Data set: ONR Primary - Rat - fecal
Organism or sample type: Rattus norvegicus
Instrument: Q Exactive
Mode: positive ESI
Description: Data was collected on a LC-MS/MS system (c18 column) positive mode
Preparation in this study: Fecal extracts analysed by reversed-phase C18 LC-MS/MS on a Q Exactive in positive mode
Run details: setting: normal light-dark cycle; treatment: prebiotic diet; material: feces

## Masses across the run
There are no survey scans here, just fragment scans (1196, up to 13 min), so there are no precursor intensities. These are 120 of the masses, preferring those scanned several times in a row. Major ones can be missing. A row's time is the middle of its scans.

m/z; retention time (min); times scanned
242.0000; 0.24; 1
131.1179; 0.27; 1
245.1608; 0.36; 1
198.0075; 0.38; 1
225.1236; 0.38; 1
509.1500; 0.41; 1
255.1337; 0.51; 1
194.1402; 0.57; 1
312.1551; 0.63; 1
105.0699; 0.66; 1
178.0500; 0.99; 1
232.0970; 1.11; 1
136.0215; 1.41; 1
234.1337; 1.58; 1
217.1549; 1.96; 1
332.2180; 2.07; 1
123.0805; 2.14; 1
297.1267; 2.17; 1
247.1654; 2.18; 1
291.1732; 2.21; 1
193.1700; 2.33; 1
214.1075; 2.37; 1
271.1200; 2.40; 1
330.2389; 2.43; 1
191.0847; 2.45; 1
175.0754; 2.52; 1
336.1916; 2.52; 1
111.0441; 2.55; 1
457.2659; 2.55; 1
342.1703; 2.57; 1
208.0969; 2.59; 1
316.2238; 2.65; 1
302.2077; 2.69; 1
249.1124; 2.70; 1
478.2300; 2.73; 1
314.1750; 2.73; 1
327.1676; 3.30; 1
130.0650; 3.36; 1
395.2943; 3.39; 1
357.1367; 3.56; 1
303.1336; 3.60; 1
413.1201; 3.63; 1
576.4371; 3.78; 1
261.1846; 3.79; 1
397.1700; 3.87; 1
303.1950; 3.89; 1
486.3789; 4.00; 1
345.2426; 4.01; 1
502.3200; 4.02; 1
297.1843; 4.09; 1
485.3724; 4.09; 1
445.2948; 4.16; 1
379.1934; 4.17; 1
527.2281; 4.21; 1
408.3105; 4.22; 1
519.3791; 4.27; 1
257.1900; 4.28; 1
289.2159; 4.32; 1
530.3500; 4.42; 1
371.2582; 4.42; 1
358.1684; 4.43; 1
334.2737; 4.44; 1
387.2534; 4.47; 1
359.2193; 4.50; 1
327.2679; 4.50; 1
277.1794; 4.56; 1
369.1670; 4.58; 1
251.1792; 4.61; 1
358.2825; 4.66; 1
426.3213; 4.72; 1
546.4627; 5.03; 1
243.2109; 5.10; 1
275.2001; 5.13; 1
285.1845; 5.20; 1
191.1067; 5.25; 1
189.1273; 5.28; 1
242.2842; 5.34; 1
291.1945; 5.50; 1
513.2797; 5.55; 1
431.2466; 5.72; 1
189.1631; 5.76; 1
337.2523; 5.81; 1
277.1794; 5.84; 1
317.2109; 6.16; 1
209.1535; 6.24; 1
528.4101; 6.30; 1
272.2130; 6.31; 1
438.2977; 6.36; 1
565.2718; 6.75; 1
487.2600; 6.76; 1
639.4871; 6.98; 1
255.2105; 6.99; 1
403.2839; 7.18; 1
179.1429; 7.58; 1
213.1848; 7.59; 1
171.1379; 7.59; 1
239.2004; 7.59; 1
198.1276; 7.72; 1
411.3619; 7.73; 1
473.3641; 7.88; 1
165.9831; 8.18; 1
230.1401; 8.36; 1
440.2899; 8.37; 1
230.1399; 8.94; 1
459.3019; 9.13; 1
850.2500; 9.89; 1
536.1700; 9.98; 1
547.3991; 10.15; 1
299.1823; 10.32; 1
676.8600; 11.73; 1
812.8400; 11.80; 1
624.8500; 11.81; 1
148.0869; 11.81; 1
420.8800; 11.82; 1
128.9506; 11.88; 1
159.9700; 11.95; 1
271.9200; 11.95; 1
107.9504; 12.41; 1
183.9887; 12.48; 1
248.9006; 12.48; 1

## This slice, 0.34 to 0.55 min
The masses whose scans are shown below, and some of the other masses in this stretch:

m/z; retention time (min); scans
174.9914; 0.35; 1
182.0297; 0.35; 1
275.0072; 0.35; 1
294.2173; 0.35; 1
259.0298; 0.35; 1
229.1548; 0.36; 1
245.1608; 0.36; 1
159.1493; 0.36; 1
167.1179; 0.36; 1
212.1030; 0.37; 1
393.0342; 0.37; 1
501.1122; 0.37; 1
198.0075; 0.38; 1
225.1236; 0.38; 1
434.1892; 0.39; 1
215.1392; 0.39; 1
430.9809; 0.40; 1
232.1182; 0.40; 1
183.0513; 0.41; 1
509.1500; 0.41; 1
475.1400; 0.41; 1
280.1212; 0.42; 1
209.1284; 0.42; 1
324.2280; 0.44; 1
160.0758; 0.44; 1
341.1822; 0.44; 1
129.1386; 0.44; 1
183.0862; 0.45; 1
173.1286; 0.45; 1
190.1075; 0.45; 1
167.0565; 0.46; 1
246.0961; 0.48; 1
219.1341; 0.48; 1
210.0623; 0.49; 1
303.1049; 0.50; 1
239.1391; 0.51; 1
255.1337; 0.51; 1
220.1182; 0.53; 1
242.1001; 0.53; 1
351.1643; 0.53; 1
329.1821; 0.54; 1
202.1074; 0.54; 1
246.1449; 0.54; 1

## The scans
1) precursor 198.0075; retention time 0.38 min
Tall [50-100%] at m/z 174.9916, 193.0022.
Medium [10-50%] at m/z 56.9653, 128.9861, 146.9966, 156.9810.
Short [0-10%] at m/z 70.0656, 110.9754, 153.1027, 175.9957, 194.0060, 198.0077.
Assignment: Probably not a sample metabolite as such: calcium adduct ion, CaC6H8NO4+. Estimated probability 0.94.

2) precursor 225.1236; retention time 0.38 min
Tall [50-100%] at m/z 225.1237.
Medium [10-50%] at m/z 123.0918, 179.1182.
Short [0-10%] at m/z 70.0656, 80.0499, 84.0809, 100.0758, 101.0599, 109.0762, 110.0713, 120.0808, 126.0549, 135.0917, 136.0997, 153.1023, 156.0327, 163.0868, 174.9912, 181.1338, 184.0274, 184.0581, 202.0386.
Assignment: Composition C11H17N2O3+; not identified further. Estimated probability 0.99.
Peak assignments: 70.0656 C4H8N+ loss of C7H9NO3 | 80.0499 C5H6N+ loss of C6H11NO3 | 84.0809 C5H10N+ loss of C6H7NO3 | 100.0758 C5H10NO+ loss of C6H7NO2 | 101.0599 C5H9O2+ loss of C6H8N2O | 109.0762 C6H9N2+ loss of C5H8O3 | 120.0808 C8H10N+ loss of C3H7NO3 | 123.0918 C7H11N2+ loss of C4H6O3 | 126.0549 C6H8NO2+ loss of C5H9NO | 135.0917 C8H11N2+ loss of C3H6O3 | 136.0997 C8H12N2+• | 153.1023 C8H13N2O+ loss of C3H4O2 | 163.0868 C9H11N2O+ loss of C2H6O2 | 179.1182 C10H15N2O+ loss of CH2O2 | 181.1338 C10H17N2O+ loss of CO2 | 225.1237 C11H17N2O3+ (precursor)

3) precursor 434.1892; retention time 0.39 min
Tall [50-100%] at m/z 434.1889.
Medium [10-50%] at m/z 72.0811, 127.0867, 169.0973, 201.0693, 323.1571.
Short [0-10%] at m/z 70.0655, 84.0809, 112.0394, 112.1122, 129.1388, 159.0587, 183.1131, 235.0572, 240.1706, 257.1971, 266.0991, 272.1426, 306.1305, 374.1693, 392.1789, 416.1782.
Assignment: Ion C17H32N5O4S2+, likely [M+H]+ of C17H31N5O4S2; structure open. Estimated probability 0.87.
Peak assignments: 70.0655 C4H8N+ | 72.0811 C4H10N+ | 84.0809 C5H10N+ | 112.0394 C5H6NO2+ | 112.1122 C7H14N+ | 127.0867 C6H11N2O+ | 129.1388 C7H17N2+ | 159.0587 C6H11N2OS+ | 169.0973 C8H13N2O2+ | 183.1131 C9H15N2O2+ | 240.1706 C12H22N3O2+ loss of C5H10N2O2S2 | 257.1971 C12H25N4O2+ loss of C5H7NO2S2 | 266.0991 C9H20N3O2S2+ loss of C8H12N2O2 | 272.1426 C12H22N3O2S+ loss of C5H10N2O2S | 306.1305 C12H24N3O2S2+ loss of C5H8N2O2 | 323.1571 C12H27N4O2S2+ loss of C5H5NO2 | 374.1693 C15H28N5O2S2+ loss of C2H4O2 | 392.1789 C15H30N5O3S2+ loss of C2H2O | 416.1782 C17H30N5O3S2+ loss of H2O | 434.1889 C17H32N5O4S2+ (precursor)

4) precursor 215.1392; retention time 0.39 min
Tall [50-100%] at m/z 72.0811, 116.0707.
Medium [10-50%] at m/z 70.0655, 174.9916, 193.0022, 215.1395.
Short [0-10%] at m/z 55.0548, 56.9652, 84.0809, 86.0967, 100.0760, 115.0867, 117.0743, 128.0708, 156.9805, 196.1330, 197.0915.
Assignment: Level 3: C10H18N2O3 | [M+H]+ | Valylproline or isomer | C1CC(C(=O)O)N(C(=O)C(N)C(C)C)C1.
Peak assignments: 55.0548 C4H7+ loss of C6H12N2O3 | 70.0655 C4H8N+ loss of C6H11NO3 | 72.0811 C4H10N+ loss of C6H9NO3 | 84.0809 C5H10N+ loss of C5H9NO3 | 86.0967 C5H12N+ loss of C5H7NO3 | 116.0707 C5H10NO2+ loss of C5H9NO | 215.1395 C10H19N2O3+ (precursor)

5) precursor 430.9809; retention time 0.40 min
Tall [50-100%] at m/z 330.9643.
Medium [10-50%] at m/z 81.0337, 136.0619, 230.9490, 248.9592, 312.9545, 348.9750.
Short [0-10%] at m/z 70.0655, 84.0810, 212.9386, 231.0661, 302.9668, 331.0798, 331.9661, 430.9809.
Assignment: Reads as inorganic or metal-containing ion. Estimated probability 0.80.

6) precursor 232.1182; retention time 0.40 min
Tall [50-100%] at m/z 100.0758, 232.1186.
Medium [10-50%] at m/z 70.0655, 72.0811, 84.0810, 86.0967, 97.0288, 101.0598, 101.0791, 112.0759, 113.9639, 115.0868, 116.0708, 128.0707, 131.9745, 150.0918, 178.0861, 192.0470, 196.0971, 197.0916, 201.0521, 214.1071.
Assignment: Composition C10H18NO5+; not identified further. Estimated probability 0.92.
Peak assignments: 70.0655 C4H8N+ loss of C6H10O5 | 72.0811 C4H10N+ loss of C6H8O5 | 84.0810 C5H10N+ loss of C5H8O5 | 86.0967 C5H12N+ loss of C5H6O5 | 97.0288 C5H5O2+ loss of C5H13NO3 | 100.0758 C5H10NO+ loss of C5H8O4 | 101.0598 C5H9O2+ loss of C5H9NO3 | 112.0759 C6H10NO+ loss of C4H8O4 | 116.0708 C5H10NO2+ loss of C5H8O3 | 128.0707 C6H10NO2+ loss of C4H8O3 | 150.0918 C9H12NO+ | 178.0861 C10H12NO2+ loss of 3 H2O | 196.0971 C10H14NO3+ loss of 2 H2O | 214.1071 C10H16NO4+ loss of H2O | 232.1186 C10H18NO5+ (precursor)

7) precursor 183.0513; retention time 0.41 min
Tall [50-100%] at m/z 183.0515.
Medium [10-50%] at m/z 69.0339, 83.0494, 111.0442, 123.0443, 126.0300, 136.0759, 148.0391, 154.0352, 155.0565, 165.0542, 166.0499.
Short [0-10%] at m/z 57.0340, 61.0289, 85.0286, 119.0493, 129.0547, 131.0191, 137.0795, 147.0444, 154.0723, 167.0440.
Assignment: Ion C6H7N4O3+, likely [M+H]+ of C6H6N4O3; structure open.

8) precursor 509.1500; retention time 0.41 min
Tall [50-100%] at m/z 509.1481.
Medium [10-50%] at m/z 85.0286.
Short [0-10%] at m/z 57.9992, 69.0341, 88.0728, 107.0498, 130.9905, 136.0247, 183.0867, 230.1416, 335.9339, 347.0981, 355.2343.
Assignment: Tentative composition C18H30NaO15+. A better scan would help confirm this. Estimated probability 0.84.
Peak assignments: 69.0341 C4H5O+ | 85.0286 C4H5O2+ | 107.0498 C7H7O+ | 183.0867 C6H15O6+ | 347.0981 C14H19O10+ | 509.1481 C18H30NaO15+ (precursor)
Possible structures for C18H30O15 [M+Na]+ (probability): 0.10 OCC1OC(CO)(OCC23OCC4OC(CO)(OCC(O2)C(O)C3O)C(O)C4O)C(O)C1O | 0.07 OCC1OC(OC2C(CO)OC(OC3C4COC(O4)C(O)C3O)C(O)C2O)C(O)C(O)C1O | 0.04 OCC1OC(CO)(OCC2OC(CO)(OCC3OC4(CO4)C(O)C3O)C(O)C2O)C(O)C1O | 0.79 not listed

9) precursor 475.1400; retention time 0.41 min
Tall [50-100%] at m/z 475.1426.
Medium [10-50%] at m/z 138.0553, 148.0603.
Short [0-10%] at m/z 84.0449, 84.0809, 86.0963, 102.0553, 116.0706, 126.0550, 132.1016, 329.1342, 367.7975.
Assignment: By mass alone: 138.0553 C7H8NO2+, 126.0550 C6H8NO2+, 116.0706 C5H10NO2+, 102.0553 C4H8NO2+, 86.0963 C5H12N+, 84.0809 C5H10N+, 84.0449 C4H6NO+. No formula scored well. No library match.

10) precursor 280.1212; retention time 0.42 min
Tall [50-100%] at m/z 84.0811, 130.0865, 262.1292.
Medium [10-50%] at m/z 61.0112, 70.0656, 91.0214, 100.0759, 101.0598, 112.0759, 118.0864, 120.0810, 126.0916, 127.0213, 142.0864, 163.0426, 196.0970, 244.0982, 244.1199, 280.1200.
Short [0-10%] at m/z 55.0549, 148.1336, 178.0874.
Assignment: Tentative composition C11H22NO5S+. Estimated probability 0.69.
Peak assignments: 55.0549 C4H7+ | 61.0112 C2H5S+ | 70.0656 C4H8N+ | 84.0811 C5H10N+ loss of C6H12O5S | 91.0214 C3H7OS+ loss of C8H15NO4 | 100.0759 C5H10NO+ loss of C6H12O4S | 101.0598 C5H9O2+ loss of C6H13NO3S | 112.0759 C6H10NO+ loss of C5H12O4S | 118.0864 C5H12NO2+ loss of C6H10O3S | 120.0810 C8H10N+ | 126.0916 C7H12NO+ loss of C4H10O4S | 127.0213 C6H7OS+ | 130.0865 C6H12NO2+ loss of C5H10O3S | 142.0864 C7H12NO2+ loss of C4H10O3S | 148.1336 C7H18NO2+ loss of C4H4O3S | 163.0426 C6H11O3S+ loss of C5H11NO2 | 178.0874 C10H12NO2+ | 196.0970 C10H14NO3+ | 280.1200 C11H22NO5S+ (precursor)

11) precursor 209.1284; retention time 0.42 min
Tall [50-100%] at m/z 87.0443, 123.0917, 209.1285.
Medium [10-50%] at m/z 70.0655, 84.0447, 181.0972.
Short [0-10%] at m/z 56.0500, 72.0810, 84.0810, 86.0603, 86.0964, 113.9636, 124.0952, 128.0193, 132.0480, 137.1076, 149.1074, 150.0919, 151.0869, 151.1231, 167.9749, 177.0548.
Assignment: Composition C11H17N2O2+; not identified further. A better scan would help confirm this. Estimated probability 0.95.
Peak assignments: 56.0500 C3H6N+ loss of C8H11NO2 | 70.0655 C4H8N+ loss of C7H9NO2 | 72.0810 C4H10N+ loss of C7H7NO2 | 84.0447 C4H6NO+ loss of C7H11NO | 84.0810 C5H10N+ loss of C6H7NO2 | 86.0603 C4H8NO+ loss of C7H9NO | 87.0443 C4H7O2+ loss of C7H10N2 | 123.0917 C7H11N2+ loss of C4H6O2 | 137.1076 C8H13N2+ loss of C3H4O2 | 149.1074 C9H13N2+ loss of C2H4O2 | 150.0919 C9H12NO+ loss of C2H5NO | 151.0869 C8H11N2O+ loss of C3H6O | 181.0972 C9H13N2O2+ loss of C2H4 | 209.1285 C11H17N2O2+ (precursor)

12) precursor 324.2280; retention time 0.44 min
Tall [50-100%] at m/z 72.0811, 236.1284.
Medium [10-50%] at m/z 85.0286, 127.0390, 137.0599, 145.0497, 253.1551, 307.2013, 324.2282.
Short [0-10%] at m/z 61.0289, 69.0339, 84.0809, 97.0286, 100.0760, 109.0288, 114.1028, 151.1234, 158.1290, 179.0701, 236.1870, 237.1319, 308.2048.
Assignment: Best formula C17H29N3O3 as [M+H]+; not identified further.
Peak assignments: 72.0811 C4H10N+ | 84.0809 C5H10N+ | 85.0286 C4H5O2+ | 97.0286 C5H5O2+ | 100.0760 C5H10NO+ | 109.0288 C6H5O2+ | 127.0390 C6H7O3+ loss of C11H23N3 | 137.0599 C8H9O2+ loss of C9H21N3O | 179.0701 C10H11O3+ loss of C7H19N3 | 236.1284 C13H18NO3+ loss of C4H12N2 | 253.1551 C13H21N2O3+ loss of C4H9N | 307.2013 C17H27N2O3+ loss of NH3 | 324.2282 C17H30N3O3+ (precursor)

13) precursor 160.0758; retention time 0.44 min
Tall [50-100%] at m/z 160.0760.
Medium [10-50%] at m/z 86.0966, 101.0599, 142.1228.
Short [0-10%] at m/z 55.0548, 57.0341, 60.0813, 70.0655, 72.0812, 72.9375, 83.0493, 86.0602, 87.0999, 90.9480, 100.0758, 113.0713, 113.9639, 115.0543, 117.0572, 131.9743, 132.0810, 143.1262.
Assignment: Ion C10H10NO+, likely [M+H]+ of C10H9NO; structure open.

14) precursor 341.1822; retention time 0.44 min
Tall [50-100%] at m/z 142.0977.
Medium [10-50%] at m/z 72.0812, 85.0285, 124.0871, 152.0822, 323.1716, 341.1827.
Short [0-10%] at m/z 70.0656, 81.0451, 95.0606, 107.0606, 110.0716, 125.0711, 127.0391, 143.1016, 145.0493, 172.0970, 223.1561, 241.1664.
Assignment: Ion C15H25N4O5+, likely [M+H]+ of C15H24N4O5; structure open. Estimated probability 0.73.
Peak assignments: 72.0812 C4H10N+ | 81.0451 C4H5N2+ | 85.0285 C4H5O2+ | 107.0606 C6H7N2+ | 124.0871 C6H10N3+ | 125.0711 C6H9N2O+ | 142.0977 C6H12N3O+ loss of C9H13NO4 | 145.0493 C6H9O4+ loss of C9H16N4O | 152.0822 C7H10N3O+ loss of C8H15NO4 | 172.0970 C8H14NO3+ loss of C7H11N3O2 | 223.1561 C11H19N4O+ loss of C4H6O4 | 241.1664 C11H21N4O2+ loss of C4H4O3 | 323.1716 C15H23N4O4+ loss of H2O | 341.1827 C15H25N4O5+ (precursor)

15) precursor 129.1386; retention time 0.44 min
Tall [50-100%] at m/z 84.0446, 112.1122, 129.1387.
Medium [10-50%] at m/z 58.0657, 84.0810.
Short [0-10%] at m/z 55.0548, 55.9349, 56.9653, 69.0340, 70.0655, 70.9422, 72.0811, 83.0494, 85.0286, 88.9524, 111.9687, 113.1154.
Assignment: Ion C7H17N2+, likely [M+H]+ of C7H16N2; structure open. Estimated probability 0.88.
Peak assignments: 58.0657 C3H8N+ loss of C4H9N | 72.0811 C4H10N+ loss of C3H7N | 84.0810 C5H10N+ loss of C2H7N | 112.1122 C7H14N+ loss of NH3 | 129.1387 C7H17N2+ (precursor)
Possible structures for C7H16N2 [M+H]+ (probability): 0.28 3-pyrrolidin-1-ylpropan-1-amine, NCCCN1CCCC1 | 0.04 3-(butylideneamino)propan-1-amine, CCCC=NCCCN | 0.68 not listed

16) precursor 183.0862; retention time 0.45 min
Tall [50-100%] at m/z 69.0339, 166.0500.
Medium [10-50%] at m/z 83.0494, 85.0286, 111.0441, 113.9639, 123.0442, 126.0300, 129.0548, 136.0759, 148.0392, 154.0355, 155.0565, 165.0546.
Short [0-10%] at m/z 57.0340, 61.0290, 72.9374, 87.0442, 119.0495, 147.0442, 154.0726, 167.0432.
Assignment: [M+H]+ of C6H14O6; a weak lead is Mannitol, OCC(O)C(O)C(O)C(O)CO or something close to it.

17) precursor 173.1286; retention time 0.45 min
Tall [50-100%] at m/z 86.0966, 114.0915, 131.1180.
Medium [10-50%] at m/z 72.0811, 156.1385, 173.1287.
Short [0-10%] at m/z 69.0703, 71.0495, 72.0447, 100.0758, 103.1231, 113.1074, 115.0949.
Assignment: [M+H]+ of N-(4-acetamidobutyl)acetamide (C8H16N2O2); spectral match. CC(=O)NCCCCNC(C)=O.
Peak assignments: 69.0703 C5H9+ loss of C3H8N2O2 | 71.0495 C4H7O+ loss of C4H10N2O | 72.0447 C3H6NO+ loss of C5H11NO | 72.0811 C4H10N+ loss of C4H7NO2 | 86.0966 C5H12N+ loss of C3H5NO2 | 100.0758 C5H10NO+ loss of C3H7NO | 103.1231 C5H15N2+ loss of C3H2O2 | 113.1074 C6H13N2+ loss of C2H4O2 | 114.0915 C6H12NO+ loss of C2H5NO | 131.1180 C6H15N2O+ loss of C2H2O | 173.1287 C8H17N2O2+ (precursor)

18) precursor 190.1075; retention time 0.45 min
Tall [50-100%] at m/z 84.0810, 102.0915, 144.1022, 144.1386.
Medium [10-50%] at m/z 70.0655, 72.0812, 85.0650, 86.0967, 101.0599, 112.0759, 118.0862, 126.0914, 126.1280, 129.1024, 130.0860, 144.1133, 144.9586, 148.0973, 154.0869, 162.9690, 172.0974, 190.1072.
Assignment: Composition C8H16NO4+; not identified further. Estimated probability 1.00.
Peak assignments: 70.0655 C4H8N+ loss of C4H8O4 | 72.0812 C4H10N+ loss of C4H6O4 | 84.0810 C5H10N+ loss of C3H6O4 | 85.0650 C5H9O+ loss of C3H7NO3 | 86.0967 C5H12N+ loss of C3H4O4 | 101.0599 C5H9O2+ loss of C3H7NO2 | 102.0915 C5H12NO+ loss of C3H4O3 | 112.0759 C6H10NO+ loss of C2H6O3 | 118.0862 C5H12NO2+ loss of C3H4O2 | 126.0914 C7H12NO+ loss of CH2O2 + H2O | 130.0860 C6H12NO2+ loss of C2H4O2 | 144.1022 C7H14NO2+ loss of CH2O2 | 148.0973 C6H14NO3+ loss of C2H2O | 154.0869 C8H12NO2+ loss of 2 H2O | 172.0974 C8H14NO3+ loss of H2O | 190.1072 C8H16NO4+ (precursor)

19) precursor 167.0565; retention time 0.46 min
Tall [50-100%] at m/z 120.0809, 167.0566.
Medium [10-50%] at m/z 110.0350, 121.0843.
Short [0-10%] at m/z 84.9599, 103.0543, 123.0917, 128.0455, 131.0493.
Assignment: Tentative composition C6H7N4O2+. A better scan would help confirm this. Much of the strong signal is not assigned to this ion.

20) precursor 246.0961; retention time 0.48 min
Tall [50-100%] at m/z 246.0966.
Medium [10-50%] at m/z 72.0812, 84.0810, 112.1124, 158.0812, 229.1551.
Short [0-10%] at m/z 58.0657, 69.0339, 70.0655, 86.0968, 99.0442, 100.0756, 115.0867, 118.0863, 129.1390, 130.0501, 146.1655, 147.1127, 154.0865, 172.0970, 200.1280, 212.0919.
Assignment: Tentative composition C10H16NO6+. A better scan would help confirm this. Estimated probability 0.80.
Peak assignments: 58.0657 C3H8N+ loss of C7H8O6 | 69.0339 C4H5O+ loss of C6H11NO5 | 70.0655 C4H8N+ loss of C6H8O6 | 72.0812 C4H10N+ loss of C6H6O6 | 84.0810 C5H10N+ loss of C5H6O6 | 86.0968 C5H12N+ loss of C5H4O6 | 99.0442 C5H7O2+ loss of C5H9NO4 | 100.0756 C5H10NO+ loss of C5H6O5 | 112.1124 C7H14N+ loss of C3H2O6 | 118.0863 C5H12NO2+ loss of C5H4O4 | 130.0501 C5H8NO3+ loss of C5H8O3 | 154.0865 C8H12NO2+ loss of C2H4O4 | 158.0812 C7H12NO3+ loss of C3H4O3 | 172.0970 C8H14NO3+ loss of C2H2O3 | 246.0966 C10H16NO6+ (precursor)

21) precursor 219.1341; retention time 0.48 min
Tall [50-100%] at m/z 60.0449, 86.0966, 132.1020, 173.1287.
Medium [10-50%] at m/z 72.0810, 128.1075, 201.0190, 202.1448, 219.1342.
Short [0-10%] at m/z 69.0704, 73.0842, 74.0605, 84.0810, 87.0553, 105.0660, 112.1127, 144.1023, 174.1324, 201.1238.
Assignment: Putatively Serylleucine (C9H18N2O4, [M+H]+): CC(C)CC(NC(=O)C(N)CO)C(=O)O Alternative with the same formula: Ser-Ile (CCC(C)C(NC(=O)C(N)CO)C(=O)O).
Peak assignments: 60.0449 C2H6NO+ loss of C7H13NO3 | 69.0704 C5H9+ loss of C4H10N2O4 | 72.0810 C4H10N+ loss of C5H9NO4 | 74.0605 C3H8NO+ loss of C6H11NO3 | 84.0810 C5H10N+ loss of C4H9NO4 | 86.0966 C5H12N+ loss of C4H7NO4 | 87.0553 C3H7N2O+ loss of C6H12O3 | 105.0660 C3H9N2O2+ loss of C6H10O2 | 128.1075 C7H14NO+ loss of C2H5NO3 | 132.1020 C6H14NO2+ loss of C3H5NO2 | 144.1023 C7H14NO2+ loss of C2H5NO2 | 173.1287 C8H17N2O2+ loss of CH2O2 | 201.1238 C9H17N2O3+ loss of H2O | 219.1342 C9H19N2O4+ (precursor)

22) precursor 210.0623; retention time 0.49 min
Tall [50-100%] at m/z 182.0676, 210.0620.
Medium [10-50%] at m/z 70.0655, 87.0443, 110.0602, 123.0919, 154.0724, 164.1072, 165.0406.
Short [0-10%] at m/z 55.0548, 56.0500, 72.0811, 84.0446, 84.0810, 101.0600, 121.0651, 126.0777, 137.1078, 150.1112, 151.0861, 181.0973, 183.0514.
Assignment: Ion C7H8N5O3+, likely [M+H]+ of C7H7N5O3; structure open. Estimated probability 0.87.
Peak assignments: 56.0500 C3H6N+ loss of C4H2N4O3 | 70.0655 C4H8N+ loss of C3N4O3 | 87.0443 C4H7O2+ loss of C3HN5O | 154.0724 C5H8N5O+ loss of C2O2 | 165.0406 C6H5N4O2+ loss of CH3NO | 182.0676 C6H8N5O2+ loss of CO | 183.0514 C6H7N4O3+ loss of HCN | 210.0620 C7H8N5O3+ (precursor)
Possible structures for C7H7N5O3 [M+H]+ (probability): 0.18 2-amino-8-methyl-3,5-dihydropteridine-4,6,7-trione, Cn1c(=O)c(=O)[nH]c2c(=O)[nH]c(N)nc21 | 0.08 2-amino-3-methyl-5,8-dihydropteridine-4,6,7-trione, Cn1c(N)nc2[nH]c(=O)c(=O)[nH]c2c1=O | 0.03 Taylorflavin A, Cn1nc2[nH]c(=O)n(C)c(=O)c2nc1=O | 0.71 not listed

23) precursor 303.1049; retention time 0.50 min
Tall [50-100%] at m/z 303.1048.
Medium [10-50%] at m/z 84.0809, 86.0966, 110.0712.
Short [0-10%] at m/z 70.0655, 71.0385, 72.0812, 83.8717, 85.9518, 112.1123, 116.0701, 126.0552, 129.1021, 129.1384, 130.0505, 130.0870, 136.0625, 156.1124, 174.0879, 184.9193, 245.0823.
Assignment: By mass alone: 126.0552 C6H8NO2+, 116.0701 C5H10NO2+, 112.1123 C7H14N+, 110.0712 C5H8N3+, 86.0966 C5H12N+, 84.0809 C5H10N+, 72.0812 C4H10N+, 70.0655 C4H8N+. Possible markers: 110.0712 (histidine immonium), 86.0966 (leucine or isoleucine immonium), 84.0809 (lysine or pipecolate immonium). Ranked ion formulas (unconfirmed): C9H15N6O6+ 0.12. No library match.

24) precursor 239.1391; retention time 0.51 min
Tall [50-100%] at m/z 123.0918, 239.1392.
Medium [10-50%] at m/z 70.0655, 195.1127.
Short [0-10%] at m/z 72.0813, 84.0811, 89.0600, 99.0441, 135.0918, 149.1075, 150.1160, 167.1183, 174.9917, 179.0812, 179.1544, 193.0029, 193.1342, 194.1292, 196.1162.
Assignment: Tentative composition C12H19N2O3+. Estimated probability 0.87.
Peak assignments: 70.0655 C4H8N+ loss of C8H11NO3 | 123.0918 C7H11N2+ loss of C5H8O3 | 135.0918 C8H11N2+ loss of C4H8O3 | 167.1183 C9H15N2O+ loss of C3H4O2 | 195.1127 C10H15N2O2+ loss of C2H4O | 239.1392 C12H19N2O3+ (precursor)
Possible structures for C12H18N2O3 [M+H]+ (probability): 0.23 NCCCNC(Cc1ccc(O)cc1)C(=O)O | 0.77 not listed

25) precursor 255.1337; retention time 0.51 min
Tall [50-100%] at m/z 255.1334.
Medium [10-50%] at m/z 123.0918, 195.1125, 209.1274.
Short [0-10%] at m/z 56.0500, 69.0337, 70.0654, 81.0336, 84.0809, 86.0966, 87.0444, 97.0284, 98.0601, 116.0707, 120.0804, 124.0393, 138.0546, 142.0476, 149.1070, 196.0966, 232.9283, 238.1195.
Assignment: Tentative composition C12H19N2O4+. Estimated probability 0.76.
Peak assignments: 56.0500 C3H6N+ loss of C9H13NO4 | 69.0337 C4H5O+ loss of C8H14N2O3 | 70.0654 C4H8N+ loss of C8H11NO4 | 81.0336 C5H5O+ loss of C7H14N2O3 | 84.0809 C5H10N+ loss of C7H9NO4 | 86.0966 C5H12N+ loss of C7H7NO4 | 97.0284 C5H5O2+ loss of C7H14N2O2 | 98.0601 C5H8NO+ loss of C7H11NO3 | 116.0707 C5H10NO2+ loss of C7H9NO2 | 123.0918 C7H11N2+ loss of C5H8O4 | 124.0393 C6H6NO2+ loss of C6H13NO2 | 138.0546 C7H8NO2+ loss of C5H11NO2 | 149.1070 C9H13N2+ loss of C3H6O4 | 195.1125 C10H15N2O2+ loss of C2H4O2 | 196.0966 C10H14NO3+ loss of C2H5NO | 255.1334 C12H19N2O4+ (precursor)
Possible structures for C12H18N2O4 [M+H]+ (probability): 0.21 CC(C)C(NC(=O)CNCc1ccco1)C(=O)O | 0.04 CC(=O)NCCCC(NCc1ccco1)C(=O)O (in silico) | 0.75 not listed

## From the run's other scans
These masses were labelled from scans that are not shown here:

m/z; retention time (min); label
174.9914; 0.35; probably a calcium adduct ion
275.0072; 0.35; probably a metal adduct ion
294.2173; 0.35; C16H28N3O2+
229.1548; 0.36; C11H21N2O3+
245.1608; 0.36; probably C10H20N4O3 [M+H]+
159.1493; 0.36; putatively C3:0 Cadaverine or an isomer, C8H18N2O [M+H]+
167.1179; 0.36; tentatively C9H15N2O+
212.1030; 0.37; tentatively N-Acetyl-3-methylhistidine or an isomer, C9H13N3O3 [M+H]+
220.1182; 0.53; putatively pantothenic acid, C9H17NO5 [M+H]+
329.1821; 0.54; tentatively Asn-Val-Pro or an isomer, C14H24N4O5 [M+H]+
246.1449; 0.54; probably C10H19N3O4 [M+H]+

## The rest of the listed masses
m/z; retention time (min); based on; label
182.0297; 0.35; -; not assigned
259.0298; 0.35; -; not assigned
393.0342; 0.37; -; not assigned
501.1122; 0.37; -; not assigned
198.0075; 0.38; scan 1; probably a calcium adduct ion
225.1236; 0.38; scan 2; C11H17N2O3+
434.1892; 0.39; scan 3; probably C17H31N5O4S2 [M+H]+
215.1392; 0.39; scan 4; tentatively Valylproline or an isomer, C10H18N2O3 [M+H]+
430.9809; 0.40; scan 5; probably an inorganic or metal-containing ion
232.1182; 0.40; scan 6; C10H18NO5+
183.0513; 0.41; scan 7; probably C6H6N4O3 [M+H]+
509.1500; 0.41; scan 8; tentatively C18H30NaO15+
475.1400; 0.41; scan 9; not assigned
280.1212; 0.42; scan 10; tentatively C11H22NO5S+
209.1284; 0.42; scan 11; probably C11H17N2O2+
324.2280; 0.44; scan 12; probably C17H29N3O3 [M+H]+
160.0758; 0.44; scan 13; probably C10H9NO [M+H]+
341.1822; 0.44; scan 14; probably C15H24N4O5 [M+H]+
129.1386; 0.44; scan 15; probably C7H16N2 [M+H]+
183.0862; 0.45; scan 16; tentatively Mannitol or an isomer, C6H14O6 [M+H]+
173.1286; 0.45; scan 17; putatively N-(4-acetamidobutyl)acetamide, C8H16N2O2 [M+H]+
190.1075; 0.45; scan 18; C8H16NO4+
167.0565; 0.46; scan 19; tentatively C6H7N4O2+ (the spectrum may be mixed)
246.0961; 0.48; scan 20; tentatively C10H16NO6+
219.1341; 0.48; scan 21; putatively Serylleucine or an isomer, C9H18N2O4 [M+H]+
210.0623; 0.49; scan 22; probably C7H7N5O3 [M+H]+
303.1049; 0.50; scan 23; not assigned
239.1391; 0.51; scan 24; tentatively C12H19N2O3+
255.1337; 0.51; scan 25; tentatively C12H19N2O4+
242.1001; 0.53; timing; probably [M+Na]+ of the molecule that gives 220.1182 (putatively pantothenic acid)
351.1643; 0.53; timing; probably [M+Na]+ of the molecule that gives 329.1821 (tentatively Asn-Val-Pro or an isomer)
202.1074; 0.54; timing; probably [M+H-H2O]+ of the molecule that gives 220.1182 (putatively pantothenic acid)

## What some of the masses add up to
- At 0.53 min, 3 masses probably come from one molecule, putatively pantothenic acid (C9H17NO5): 220.1182 [M+H]+, 242.1001 [M+Na]+ and 202.1074 [M+H-H2O]+.
- At 0.54 min, 2 masses probably come from one molecule, tentatively Asn-Val-Pro or an isomer (C14H24N4O5): 329.1821 [M+H]+ and 351.1643 [M+Na]+.